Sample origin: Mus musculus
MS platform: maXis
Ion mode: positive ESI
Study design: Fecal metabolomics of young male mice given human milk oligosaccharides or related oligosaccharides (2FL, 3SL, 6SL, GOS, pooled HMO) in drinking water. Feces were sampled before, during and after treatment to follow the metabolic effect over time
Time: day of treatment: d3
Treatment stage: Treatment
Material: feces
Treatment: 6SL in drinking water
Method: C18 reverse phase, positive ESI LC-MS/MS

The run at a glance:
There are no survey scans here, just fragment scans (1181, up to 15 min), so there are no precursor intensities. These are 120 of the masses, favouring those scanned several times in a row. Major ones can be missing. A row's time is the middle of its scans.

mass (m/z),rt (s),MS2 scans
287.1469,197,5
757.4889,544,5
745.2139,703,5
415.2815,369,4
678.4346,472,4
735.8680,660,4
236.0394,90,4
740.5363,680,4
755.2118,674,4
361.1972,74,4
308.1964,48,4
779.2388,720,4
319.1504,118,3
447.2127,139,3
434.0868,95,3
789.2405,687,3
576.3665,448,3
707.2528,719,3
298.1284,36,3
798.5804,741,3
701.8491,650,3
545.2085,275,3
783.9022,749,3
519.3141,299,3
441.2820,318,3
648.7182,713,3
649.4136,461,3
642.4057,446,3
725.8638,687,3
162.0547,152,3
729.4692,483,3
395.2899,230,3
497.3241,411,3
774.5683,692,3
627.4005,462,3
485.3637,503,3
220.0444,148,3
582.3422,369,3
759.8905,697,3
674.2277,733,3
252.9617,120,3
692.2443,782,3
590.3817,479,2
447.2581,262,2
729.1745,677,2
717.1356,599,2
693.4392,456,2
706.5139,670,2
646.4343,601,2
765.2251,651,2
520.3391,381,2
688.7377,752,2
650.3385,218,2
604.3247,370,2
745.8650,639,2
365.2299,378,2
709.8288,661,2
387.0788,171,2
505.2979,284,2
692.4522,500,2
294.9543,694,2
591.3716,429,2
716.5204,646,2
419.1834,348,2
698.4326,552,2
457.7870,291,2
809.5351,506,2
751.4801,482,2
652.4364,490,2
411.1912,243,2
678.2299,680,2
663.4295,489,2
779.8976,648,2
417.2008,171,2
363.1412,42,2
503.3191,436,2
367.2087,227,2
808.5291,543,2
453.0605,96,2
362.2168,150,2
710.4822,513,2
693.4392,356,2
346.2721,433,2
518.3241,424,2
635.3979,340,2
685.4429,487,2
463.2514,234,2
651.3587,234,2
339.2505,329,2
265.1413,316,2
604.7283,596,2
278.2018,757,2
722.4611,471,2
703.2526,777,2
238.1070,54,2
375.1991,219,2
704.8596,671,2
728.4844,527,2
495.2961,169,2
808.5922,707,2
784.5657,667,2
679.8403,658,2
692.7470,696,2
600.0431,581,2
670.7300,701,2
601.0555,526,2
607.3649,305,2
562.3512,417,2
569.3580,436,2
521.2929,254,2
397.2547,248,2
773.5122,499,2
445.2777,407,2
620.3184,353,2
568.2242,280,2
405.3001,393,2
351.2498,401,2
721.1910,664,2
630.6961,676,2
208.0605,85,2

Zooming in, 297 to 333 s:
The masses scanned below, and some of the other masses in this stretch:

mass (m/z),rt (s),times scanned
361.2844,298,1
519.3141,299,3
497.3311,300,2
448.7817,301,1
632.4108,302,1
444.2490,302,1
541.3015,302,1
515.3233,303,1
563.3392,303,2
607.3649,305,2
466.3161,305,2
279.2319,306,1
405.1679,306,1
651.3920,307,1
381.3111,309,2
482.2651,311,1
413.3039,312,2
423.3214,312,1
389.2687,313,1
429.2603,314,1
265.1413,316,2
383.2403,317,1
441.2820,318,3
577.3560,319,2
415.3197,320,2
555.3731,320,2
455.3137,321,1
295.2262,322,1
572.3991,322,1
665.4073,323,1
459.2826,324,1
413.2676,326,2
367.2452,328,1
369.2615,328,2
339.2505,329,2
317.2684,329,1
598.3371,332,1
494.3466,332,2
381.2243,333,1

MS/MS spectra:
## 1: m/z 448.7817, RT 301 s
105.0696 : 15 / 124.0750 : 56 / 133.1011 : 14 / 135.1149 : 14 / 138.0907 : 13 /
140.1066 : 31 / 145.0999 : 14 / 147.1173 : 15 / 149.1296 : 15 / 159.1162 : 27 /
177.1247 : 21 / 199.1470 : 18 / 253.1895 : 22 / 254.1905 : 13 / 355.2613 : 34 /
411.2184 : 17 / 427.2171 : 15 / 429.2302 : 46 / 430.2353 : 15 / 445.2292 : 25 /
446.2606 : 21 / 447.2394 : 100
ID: By mass alone: 159.1162 C12H15+, 147.1173 C11H15+, 133.1011 C10H13+, 105.0696 C8H9+. No formula scored well. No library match.

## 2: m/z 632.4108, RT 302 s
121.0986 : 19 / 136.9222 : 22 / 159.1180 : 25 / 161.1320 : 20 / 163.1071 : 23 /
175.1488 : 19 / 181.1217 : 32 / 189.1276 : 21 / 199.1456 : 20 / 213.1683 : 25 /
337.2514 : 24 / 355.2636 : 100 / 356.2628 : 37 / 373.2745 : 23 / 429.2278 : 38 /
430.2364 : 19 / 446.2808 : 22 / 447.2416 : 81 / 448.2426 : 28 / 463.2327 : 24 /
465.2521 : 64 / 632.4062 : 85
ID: By mass alone: 163.1071 C6H15N2O3+, 161.1320 C12H17+. No formula scored well. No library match.

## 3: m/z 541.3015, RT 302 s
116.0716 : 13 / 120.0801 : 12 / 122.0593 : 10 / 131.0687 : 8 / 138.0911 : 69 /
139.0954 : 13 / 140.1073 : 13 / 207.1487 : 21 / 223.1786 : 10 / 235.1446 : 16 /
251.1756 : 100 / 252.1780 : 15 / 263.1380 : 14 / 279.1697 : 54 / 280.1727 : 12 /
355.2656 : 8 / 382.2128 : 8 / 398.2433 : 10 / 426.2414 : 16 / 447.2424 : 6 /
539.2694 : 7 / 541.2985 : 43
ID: C29H41N4O6+; most likely C29H40N4O6 as [M+H]+. No structure assigned.
Assigned peaks: 541.2985 C29H41N4O6+ (precursor); 398.2433 C23H32N3O3+ loss of C6H9NO3; 382.2128 C22H28N3O3+ loss of C7H13NO3; 279.1697 C15H23N2O3+; 263.1380 C14H19N2O3+; 251.1756 C14H23N2O2+; 235.1446 C13H19N2O2+; 223.1786 C13H23N2O+; 207.1487 C12H19N2O+; 140.1073 C8H14NO+; 138.0911 C8H12NO+; 122.0593 C7H8NO+; 120.0801 C8H10N+

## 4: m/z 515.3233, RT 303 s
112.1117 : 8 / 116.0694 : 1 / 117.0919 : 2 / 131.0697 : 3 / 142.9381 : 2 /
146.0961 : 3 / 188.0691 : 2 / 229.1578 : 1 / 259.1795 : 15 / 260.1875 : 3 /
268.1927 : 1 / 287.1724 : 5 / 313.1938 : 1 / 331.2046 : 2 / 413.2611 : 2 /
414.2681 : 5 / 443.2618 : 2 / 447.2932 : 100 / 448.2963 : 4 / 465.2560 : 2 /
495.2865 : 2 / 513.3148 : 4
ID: C28H43N4O5+; most likely C28H42N4O5 as [M+H]+. No structure assigned. Likely class: Carboxylic acids and derivatives.
Assigned peaks: 447.2932 C24H39N4O4+ loss of C4H4O; 259.1795 C16H23N2O+; 112.1117 C7H14N+

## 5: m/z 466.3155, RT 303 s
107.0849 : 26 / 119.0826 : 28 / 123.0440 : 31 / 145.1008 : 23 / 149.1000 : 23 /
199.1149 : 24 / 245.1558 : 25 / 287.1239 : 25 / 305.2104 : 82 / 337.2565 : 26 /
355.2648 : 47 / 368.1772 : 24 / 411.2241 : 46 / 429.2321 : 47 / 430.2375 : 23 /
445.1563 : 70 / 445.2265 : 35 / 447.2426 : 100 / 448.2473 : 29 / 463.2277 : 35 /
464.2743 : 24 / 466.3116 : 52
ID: Tentative composition C26H44NO6+. Some main peaks are unassigned, so the spectrum may be mixed.

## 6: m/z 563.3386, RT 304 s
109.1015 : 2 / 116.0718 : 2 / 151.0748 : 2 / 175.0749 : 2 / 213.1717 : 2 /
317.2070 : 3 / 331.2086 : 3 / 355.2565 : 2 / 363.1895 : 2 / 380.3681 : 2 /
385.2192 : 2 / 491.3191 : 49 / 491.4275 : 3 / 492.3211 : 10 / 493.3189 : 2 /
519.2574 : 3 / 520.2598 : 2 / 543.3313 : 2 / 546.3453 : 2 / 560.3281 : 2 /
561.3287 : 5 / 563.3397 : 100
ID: Tentative composition C27H48N4NaO7+. This scan alone may not settle the call.
Assigned peaks: 563.3397 C27H48N4NaO7+ (precursor); 175.0749 C11H11O2+; 109.1015 C8H13+

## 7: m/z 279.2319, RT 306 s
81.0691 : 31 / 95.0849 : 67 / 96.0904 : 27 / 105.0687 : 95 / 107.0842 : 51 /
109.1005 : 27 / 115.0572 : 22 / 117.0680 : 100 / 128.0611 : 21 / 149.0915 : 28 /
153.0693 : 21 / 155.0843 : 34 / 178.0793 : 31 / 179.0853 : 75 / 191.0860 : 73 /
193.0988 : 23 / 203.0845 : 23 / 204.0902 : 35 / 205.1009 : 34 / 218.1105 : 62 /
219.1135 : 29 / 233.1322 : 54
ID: Composition C18H31O2+; not identified further. This scan alone may not settle the call. Some main peaks are unassigned, so the spectrum may be mixed.

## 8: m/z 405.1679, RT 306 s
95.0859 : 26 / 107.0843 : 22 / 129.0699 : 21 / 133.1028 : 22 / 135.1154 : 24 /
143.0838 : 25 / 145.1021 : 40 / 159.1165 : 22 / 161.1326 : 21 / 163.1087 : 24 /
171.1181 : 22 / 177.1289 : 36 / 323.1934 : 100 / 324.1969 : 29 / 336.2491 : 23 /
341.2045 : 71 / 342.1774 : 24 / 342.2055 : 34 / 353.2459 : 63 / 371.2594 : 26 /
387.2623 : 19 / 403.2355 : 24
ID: By mass alone: 161.1326 C12H17+, 159.1165 C12H15+, 129.0699 C10H9+, 95.0859 C7H11+. No formula scored well. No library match.

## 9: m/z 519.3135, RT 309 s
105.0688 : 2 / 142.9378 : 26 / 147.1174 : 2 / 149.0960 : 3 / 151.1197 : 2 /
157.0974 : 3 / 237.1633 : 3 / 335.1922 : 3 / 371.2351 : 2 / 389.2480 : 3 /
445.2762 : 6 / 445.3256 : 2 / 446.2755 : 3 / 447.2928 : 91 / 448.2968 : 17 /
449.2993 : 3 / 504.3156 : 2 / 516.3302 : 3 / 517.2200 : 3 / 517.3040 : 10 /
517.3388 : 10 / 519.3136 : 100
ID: C24H48NaO10+; most likely C24H48O10 as [M+Na]+. No structure assigned. Likely class: Carboxylic acids and derivatives. This scan alone may not settle the call.
Chance of each structure for C24H48O10 [M+Na]+: CC(O)COC(C)COC(C)COC(C)COC(C)COC(C)COC(C)COCCC(=O)O, p=16%; CC(O)COC(C)COC(C)COC(C)COC(C)COC(C)COC(C)COC(C)C(=O)O (in silico), p=3%; something else, p=81%

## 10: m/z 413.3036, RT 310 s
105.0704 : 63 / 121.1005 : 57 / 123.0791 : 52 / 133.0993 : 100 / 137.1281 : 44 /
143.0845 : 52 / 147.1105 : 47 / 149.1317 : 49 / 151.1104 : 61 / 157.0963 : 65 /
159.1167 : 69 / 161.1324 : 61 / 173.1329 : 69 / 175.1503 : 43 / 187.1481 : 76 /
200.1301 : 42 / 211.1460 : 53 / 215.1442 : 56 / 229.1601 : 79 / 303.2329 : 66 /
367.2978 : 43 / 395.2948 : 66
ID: Tentative composition C27H41O3+.

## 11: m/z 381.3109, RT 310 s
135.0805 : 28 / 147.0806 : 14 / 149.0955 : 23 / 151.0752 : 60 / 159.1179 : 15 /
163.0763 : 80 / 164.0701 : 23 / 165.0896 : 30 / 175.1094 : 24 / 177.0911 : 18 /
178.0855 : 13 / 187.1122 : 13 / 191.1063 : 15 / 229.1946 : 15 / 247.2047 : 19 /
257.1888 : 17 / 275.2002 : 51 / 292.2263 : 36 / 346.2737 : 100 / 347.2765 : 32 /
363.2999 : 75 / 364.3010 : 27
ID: Tentative composition C22H41N2O3+.
Assigned peaks: 363.2999 C22H39N2O2+ loss of H2O; 346.2737 C22H36NO2+ loss of H2O + NH3; 292.2263 C18H30NO2+ loss of C4H11NO; 247.2047 C17H27O+ loss of C5H14N2O2; 191.1063 C12H15O2+; 187.1122 C13H15O+; 178.0855 C10H12NO2+; 177.0911 C11H13O2+; 165.0896 C10H13O2+; 164.0701 C9H10NO2+; 151.0752 C9H11O2+; 149.0955 C10H13O+; 147.0806 C10H11O+; 135.0805 C9H11O+

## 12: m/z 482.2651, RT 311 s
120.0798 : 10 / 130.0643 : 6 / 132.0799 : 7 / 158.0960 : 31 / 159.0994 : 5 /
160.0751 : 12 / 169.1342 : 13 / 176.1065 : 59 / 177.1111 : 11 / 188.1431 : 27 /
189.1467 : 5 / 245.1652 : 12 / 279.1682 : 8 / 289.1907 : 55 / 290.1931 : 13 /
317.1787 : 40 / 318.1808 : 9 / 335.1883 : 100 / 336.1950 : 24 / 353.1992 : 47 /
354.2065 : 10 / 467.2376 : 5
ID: By mass alone: 169.1342 C9H17N2O+, 158.0960 C11H12N+, 132.0799 C9H10N+, 130.0643 C9H8N+. Tentative formulas, best first: C27H36N3O5+, score 0.15. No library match.

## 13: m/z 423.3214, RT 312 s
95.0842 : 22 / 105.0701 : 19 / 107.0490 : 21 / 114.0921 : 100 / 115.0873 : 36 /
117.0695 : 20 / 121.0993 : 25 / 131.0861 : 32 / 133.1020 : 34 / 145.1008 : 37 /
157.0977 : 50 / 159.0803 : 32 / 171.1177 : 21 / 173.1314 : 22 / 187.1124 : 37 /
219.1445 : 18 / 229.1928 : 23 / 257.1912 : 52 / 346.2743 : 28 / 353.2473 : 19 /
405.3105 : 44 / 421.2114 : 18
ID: Tentative composition C24H43N2O4+.
Assigned peaks: 405.3105 C24H41N2O3+ loss of H2O; 346.2743 C22H36NO2+ loss of C2H7NO2; 187.1124 C13H15O+; 173.1314 C13H17+; 159.0803 C11H11O+; 157.0977 C7H13N2O2+; 145.1008 C11H13+; 133.1020 C10H13+; 131.0861 C10H11+; 117.0695 C9H9+; 115.0873 C5H11N2O+; 114.0921 C6H12NO+; 107.0490 C7H7O+; 105.0701 C8H9+; 95.0842 C7H11+

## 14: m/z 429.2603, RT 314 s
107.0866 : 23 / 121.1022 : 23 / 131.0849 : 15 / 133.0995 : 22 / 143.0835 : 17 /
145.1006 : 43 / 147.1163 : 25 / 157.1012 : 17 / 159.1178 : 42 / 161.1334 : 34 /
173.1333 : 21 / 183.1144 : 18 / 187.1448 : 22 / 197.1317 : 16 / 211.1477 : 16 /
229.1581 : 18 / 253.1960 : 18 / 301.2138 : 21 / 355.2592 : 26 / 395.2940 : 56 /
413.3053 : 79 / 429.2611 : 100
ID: Composition C24H38NaO5+; not identified further. Likely class: Steroids and steroid derivatives. This scan alone may not settle the call.
Assigned peaks: 355.2592 C22H36NaO2+ loss of C2H2O3; 253.1960 C19H25+; 229.1581 C16H21O+; 211.1477 C16H19+; 197.1317 C15H17+; 157.1012 C12H13+; 147.1163 C11H15+; 145.1006 C11H13+; 131.0849 C10H11+

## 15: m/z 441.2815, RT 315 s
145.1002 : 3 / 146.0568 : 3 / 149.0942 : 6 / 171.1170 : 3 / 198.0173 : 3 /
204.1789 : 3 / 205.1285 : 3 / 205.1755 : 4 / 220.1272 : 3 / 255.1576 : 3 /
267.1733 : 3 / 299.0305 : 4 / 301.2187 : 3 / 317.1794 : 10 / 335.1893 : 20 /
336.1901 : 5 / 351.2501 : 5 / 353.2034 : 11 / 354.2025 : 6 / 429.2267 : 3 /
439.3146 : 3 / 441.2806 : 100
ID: By mass alone: 171.1170 C13H15+, 145.1002 C11H13+. No formula scored well. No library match.

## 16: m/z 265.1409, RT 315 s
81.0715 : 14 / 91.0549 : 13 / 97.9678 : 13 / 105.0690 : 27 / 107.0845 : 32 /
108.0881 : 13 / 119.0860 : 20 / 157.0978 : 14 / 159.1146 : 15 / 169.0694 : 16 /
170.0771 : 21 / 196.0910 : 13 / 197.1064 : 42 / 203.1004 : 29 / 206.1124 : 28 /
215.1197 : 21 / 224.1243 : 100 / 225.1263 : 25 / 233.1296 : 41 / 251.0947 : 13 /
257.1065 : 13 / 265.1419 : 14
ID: By mass alone: 105.0690 C8H9+. No formula scored well. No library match.

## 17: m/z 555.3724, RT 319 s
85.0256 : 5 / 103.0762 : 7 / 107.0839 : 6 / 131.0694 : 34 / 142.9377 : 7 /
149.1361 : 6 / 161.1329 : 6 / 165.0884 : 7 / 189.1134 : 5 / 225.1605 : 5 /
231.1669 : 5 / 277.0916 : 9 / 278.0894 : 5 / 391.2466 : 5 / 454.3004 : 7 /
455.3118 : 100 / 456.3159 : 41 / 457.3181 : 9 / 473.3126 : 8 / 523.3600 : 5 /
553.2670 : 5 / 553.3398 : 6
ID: By mass alone: 161.1329 C12H17+, 103.0762 C5H11O2+. No formula scored well. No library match.

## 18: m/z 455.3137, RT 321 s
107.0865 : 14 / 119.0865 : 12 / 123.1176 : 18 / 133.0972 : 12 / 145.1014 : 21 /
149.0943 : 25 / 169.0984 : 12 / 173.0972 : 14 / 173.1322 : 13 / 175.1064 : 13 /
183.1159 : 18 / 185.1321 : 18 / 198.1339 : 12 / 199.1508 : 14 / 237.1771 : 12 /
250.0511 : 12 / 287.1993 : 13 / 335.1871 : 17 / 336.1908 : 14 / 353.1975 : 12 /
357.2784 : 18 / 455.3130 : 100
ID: Tentative composition C29H43O4+. The call may need more than this one scan.

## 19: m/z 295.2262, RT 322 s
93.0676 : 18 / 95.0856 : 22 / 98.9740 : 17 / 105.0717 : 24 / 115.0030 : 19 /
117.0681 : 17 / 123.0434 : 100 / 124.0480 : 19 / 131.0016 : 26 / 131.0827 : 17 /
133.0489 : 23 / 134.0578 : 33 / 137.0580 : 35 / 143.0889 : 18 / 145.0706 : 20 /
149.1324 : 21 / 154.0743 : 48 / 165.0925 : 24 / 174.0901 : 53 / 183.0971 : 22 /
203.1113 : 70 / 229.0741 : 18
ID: Tentative composition C18H31O3+. Some main peaks are unassigned, so the spectrum may be mixed.

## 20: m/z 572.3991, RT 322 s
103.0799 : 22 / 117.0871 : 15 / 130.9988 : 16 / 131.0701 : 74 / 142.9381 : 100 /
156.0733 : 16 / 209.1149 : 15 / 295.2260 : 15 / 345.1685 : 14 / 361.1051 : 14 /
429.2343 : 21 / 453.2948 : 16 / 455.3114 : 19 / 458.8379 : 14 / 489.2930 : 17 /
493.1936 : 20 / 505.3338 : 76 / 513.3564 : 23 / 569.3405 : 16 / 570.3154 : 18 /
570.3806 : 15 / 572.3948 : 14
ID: Tentative composition C40H50N3+. This ion alone may not settle the call. Some main peaks are unassigned, so the spectrum may be mixed.

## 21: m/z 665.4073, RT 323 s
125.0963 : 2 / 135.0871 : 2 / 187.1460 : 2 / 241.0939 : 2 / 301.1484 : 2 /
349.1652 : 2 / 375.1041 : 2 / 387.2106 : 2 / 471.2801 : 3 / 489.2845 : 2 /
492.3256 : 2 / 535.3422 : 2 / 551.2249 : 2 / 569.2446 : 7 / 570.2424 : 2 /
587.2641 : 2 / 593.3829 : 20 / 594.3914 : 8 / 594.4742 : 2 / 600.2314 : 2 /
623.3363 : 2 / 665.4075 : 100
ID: By mass alone: 125.0963 C8H13O+. No formula scored well. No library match.

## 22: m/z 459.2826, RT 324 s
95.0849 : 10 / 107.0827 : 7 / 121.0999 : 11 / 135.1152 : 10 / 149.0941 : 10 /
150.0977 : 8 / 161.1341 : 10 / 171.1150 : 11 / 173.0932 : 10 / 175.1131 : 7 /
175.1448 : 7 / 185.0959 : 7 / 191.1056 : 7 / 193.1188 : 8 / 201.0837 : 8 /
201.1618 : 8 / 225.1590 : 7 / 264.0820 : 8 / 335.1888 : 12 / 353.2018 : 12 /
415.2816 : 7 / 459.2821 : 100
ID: Tentative composition C24H40N2NaO5+. This ion alone may not settle the call.
Assigned peaks: 459.2821 C24H40N2NaO5+ (precursor); 353.2018 C16H30N2NaO5+ loss of C8H10; 264.0820 C11H15NNaO5+ loss of C13H25N; 225.1590 C12H21N2O2+; 201.0837 C6H14N2NaO4+; 191.1056 C12H15O2+; 185.0959 C13H13O+; 173.0932 C10H14NaO+; 149.0941 C8H14NaO+; 121.0999 C9H13+; 95.0849 C7H11+

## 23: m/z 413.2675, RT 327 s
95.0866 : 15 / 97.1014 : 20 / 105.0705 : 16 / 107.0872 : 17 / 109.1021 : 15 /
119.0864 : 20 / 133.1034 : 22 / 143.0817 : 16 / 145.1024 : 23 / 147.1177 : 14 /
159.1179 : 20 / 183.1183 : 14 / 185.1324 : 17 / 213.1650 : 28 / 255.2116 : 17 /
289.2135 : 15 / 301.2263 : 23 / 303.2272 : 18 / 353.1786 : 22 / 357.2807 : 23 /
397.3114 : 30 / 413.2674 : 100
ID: Tentative composition C24H38NaO4+. This scan alone may not settle the call.

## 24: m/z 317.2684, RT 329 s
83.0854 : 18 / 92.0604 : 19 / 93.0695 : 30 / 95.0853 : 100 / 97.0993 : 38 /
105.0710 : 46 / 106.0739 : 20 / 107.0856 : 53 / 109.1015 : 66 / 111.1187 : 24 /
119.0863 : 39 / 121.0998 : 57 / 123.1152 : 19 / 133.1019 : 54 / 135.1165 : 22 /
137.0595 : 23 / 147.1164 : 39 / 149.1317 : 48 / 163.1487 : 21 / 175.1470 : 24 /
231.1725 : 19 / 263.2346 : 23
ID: Tentative composition C18H37O4+.
Chance of each structure for C18H36O4 [M+H]+: 10,18-dihydroxyoctadecanoic acid, O=C(O)CCCCCCCCC(O)CCCCCCCCO, p=5%; 12,18-dihydroxyoctadecanoate, O=C(O)CCCCCCCCCCC(O)CCCCCCO, p=4%; 9,18-dihydroxyoctadecanoic acid, O=C(O)CCCCCCCC(O)CCCCCCCCCO, p=4%; 9,10-Dihydroxystearic acid, CCCCCCCCC(O)C(O)CCCCCCCC(=O)O, p=3%; something else, p=84%
Assigned peaks: 263.2346 C18H31O+ loss of 3 H2O; 163.1487 C12H19+; 149.1317 C11H17+; 147.1164 C11H15+; 135.1165 C10H15+; 133.1019 C10H13+; 121.0998 C9H13+; 119.0863 C9H11+; 109.1015 C8H13+; 107.0856 C8H11+; 95.0853 C7H11+; 93.0695 C7H9+; 83.0854 C6H11+

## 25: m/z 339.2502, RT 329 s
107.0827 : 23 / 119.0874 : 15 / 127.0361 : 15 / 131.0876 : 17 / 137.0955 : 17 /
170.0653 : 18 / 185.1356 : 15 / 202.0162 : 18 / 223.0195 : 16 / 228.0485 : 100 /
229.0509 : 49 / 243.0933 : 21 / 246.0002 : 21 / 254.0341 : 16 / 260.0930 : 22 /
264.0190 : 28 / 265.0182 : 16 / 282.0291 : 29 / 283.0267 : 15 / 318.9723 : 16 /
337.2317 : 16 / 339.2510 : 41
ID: Tentative composition C20H35O4+. This scan alone may not settle the call. Some main peaks are unassigned, so the spectrum may be mixed.

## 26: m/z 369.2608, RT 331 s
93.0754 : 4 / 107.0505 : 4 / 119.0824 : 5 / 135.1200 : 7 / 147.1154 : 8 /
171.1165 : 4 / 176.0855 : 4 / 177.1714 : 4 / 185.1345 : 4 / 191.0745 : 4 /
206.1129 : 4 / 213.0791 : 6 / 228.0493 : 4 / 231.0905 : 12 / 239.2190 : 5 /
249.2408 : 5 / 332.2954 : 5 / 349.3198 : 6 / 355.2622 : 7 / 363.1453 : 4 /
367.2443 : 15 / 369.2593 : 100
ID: By mass alone: 171.1165 C13H15+. No formula scored well. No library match.

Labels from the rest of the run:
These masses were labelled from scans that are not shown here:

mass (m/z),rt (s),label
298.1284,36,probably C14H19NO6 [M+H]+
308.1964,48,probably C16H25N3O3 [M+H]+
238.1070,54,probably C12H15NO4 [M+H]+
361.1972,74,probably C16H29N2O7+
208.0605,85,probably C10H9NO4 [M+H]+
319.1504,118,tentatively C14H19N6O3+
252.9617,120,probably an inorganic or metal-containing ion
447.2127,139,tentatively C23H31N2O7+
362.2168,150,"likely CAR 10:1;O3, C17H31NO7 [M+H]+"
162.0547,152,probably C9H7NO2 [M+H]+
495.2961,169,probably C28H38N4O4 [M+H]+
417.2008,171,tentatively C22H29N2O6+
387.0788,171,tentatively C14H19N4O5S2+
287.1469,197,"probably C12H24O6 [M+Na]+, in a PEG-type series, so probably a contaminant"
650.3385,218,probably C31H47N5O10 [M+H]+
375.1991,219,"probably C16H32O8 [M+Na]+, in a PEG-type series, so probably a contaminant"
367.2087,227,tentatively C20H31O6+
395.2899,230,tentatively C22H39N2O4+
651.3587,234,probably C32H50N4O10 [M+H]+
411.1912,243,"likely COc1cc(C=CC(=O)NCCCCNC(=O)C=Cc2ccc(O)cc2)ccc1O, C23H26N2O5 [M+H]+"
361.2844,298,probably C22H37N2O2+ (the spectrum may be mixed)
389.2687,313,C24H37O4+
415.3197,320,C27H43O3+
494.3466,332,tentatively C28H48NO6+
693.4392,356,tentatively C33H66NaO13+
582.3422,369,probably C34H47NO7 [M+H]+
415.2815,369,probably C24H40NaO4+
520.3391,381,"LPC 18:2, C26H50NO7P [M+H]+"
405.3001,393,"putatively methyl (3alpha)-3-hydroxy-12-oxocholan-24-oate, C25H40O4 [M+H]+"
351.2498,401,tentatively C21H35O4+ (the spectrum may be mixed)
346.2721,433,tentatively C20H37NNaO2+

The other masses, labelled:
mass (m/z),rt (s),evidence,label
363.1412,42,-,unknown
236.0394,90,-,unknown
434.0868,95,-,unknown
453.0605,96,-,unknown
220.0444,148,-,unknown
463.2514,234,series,"likely an ethoxylated polymer, in a series with steps of C2H4O"
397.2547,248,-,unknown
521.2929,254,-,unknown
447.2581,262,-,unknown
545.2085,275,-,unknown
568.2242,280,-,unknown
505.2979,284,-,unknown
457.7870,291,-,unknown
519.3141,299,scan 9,probably C24H48O10 [M+Na]+
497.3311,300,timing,probably [M+H]+ of the molecule that gives 519.3141 (C24H48O10)
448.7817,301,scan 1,unknown
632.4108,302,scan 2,unknown
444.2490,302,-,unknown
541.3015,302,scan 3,probably C29H40N4O6 [M+H]+
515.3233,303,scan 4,probably C28H42N4O5 [M+H]+
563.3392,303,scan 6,tentatively C27H48N4NaO7+
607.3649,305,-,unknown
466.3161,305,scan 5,tentatively C26H44NO6+ (the spectrum may be mixed)
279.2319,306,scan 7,probably C18H31O2+ (the spectrum may be mixed)
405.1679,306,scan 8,unknown
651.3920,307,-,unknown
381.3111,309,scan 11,tentatively C22H41N2O3+
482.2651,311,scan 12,unknown
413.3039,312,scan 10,tentatively C27H41O3+
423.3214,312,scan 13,tentatively C24H43N2O4+
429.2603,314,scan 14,probably C24H38NaO5+
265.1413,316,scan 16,unknown
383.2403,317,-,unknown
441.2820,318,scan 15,unknown
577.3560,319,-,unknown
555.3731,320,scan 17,unknown
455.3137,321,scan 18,tentatively C29H43O4+
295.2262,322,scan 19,tentatively C18H31O3+ (the spectrum may be mixed)
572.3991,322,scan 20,tentatively C40H50N3+ (the spectrum may be mixed)
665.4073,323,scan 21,unknown
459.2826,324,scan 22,tentatively C24H40N2NaO5+
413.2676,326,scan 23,tentatively C24H38NaO4+
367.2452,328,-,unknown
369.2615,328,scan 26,unknown
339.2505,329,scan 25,tentatively C20H35O4+ (the spectrum may be mixed)
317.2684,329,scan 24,tentatively C18H37O4+
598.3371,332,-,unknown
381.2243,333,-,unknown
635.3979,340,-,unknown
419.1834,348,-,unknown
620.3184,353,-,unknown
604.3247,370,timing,probably [M+Na]+ of the molecule that gives 582.3422 (C34H47NO7)
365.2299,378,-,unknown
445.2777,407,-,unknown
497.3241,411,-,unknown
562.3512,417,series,"likely an ethoxylated polymer, in a series with steps of C2H4O"
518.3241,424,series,"likely an ethoxylated polymer, in a series with steps of C2H4O"
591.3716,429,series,"likely an ethoxylated polymer, in a series with steps of C2H4O"
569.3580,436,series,"likely an ethoxylated polymer, in a series with steps of C2H4O"
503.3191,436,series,"likely an ethoxylated polymer, in a series with steps of C2H4O"
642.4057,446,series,"likely an ethoxylated polymer, in a series with steps of C2H4O"
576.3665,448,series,"likely an ethoxylated polymer, in a series with steps of C2H4O"
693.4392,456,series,"likely an ethoxylated polymer, in a series with steps of C2H4O"
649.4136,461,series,"likely an ethoxylated polymer, in a series with steps of C2H4O"
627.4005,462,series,"likely an ethoxylated polymer, in a series with steps of C2H4O"
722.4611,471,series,"likely an ethoxylated polymer, in a series with steps of C2H4O"
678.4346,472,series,"likely an ethoxylated polymer, in a series with steps of C2H4O"
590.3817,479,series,"likely an ethoxylated polymer, in a series with steps of C2H4O"
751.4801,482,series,"likely an ethoxylated polymer, in a series with steps of C2H4O"
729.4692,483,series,"likely an ethoxylated polymer, in a series with steps of C2H4O"
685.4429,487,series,"likely an ethoxylated polymer, in a series with steps of C2H4O"
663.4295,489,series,"likely an ethoxylated polymer, in a series with steps of C2H4O"
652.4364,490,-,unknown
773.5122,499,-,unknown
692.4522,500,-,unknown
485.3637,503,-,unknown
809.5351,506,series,"likely an ethoxylated polymer, in a series with steps of C2H4O"
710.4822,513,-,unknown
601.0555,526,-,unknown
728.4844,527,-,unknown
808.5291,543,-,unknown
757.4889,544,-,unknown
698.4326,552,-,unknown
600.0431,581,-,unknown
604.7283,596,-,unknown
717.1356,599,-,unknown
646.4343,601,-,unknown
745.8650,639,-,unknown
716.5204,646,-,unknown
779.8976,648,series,"likely an ethoxylated polymer, in a series with steps of C2H4O"
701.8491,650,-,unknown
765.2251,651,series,"likely an ethoxylated polymer, in a series with steps of C2H4O"
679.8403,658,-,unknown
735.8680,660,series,"likely an ethoxylated polymer, in a series with steps of C2H4O"
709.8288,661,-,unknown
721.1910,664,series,"likely an ethoxylated polymer, in a series with steps of C2H4O"
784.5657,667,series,"likely an ethoxylated polymer, in a series with steps of C2H4O"
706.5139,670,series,"likely an ethoxylated polymer, in a series with steps of C2H4O"
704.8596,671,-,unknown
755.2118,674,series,"likely an ethoxylated polymer, in a series with steps of C2H4O"
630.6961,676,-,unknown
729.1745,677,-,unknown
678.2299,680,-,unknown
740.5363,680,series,"likely an ethoxylated polymer, in a series with steps of C2H4O"
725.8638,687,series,"likely an ethoxylated polymer, in a series with steps of C2H4O"
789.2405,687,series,"likely an ethoxylated polymer, in a series with steps of C2H4O"
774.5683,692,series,"likely an ethoxylated polymer, in a series with steps of C2H4O"
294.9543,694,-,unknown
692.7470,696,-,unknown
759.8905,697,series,"likely an ethoxylated polymer, in a series with steps of C2H4O"
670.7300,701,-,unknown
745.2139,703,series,"likely an ethoxylated polymer, in a series with steps of C2H4O"
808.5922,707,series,"likely an ethoxylated polymer, in a series with steps of C2H4O"
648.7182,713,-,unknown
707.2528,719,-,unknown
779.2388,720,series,"likely an ethoxylated polymer, in a series with steps of C2H4O"
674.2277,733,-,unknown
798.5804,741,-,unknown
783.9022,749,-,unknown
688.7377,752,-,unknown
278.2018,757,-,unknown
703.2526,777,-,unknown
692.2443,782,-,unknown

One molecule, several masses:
- At 299 s, 2 masses probably come from one molecule, C24H48O10: 519.3141 [M+Na]+ and 497.3311 [M+H]+.
- At 369 s, 2 masses probably come from one molecule, C34H47NO7: 582.3422 [M+H]+ and 604.3247 [M+Na]+.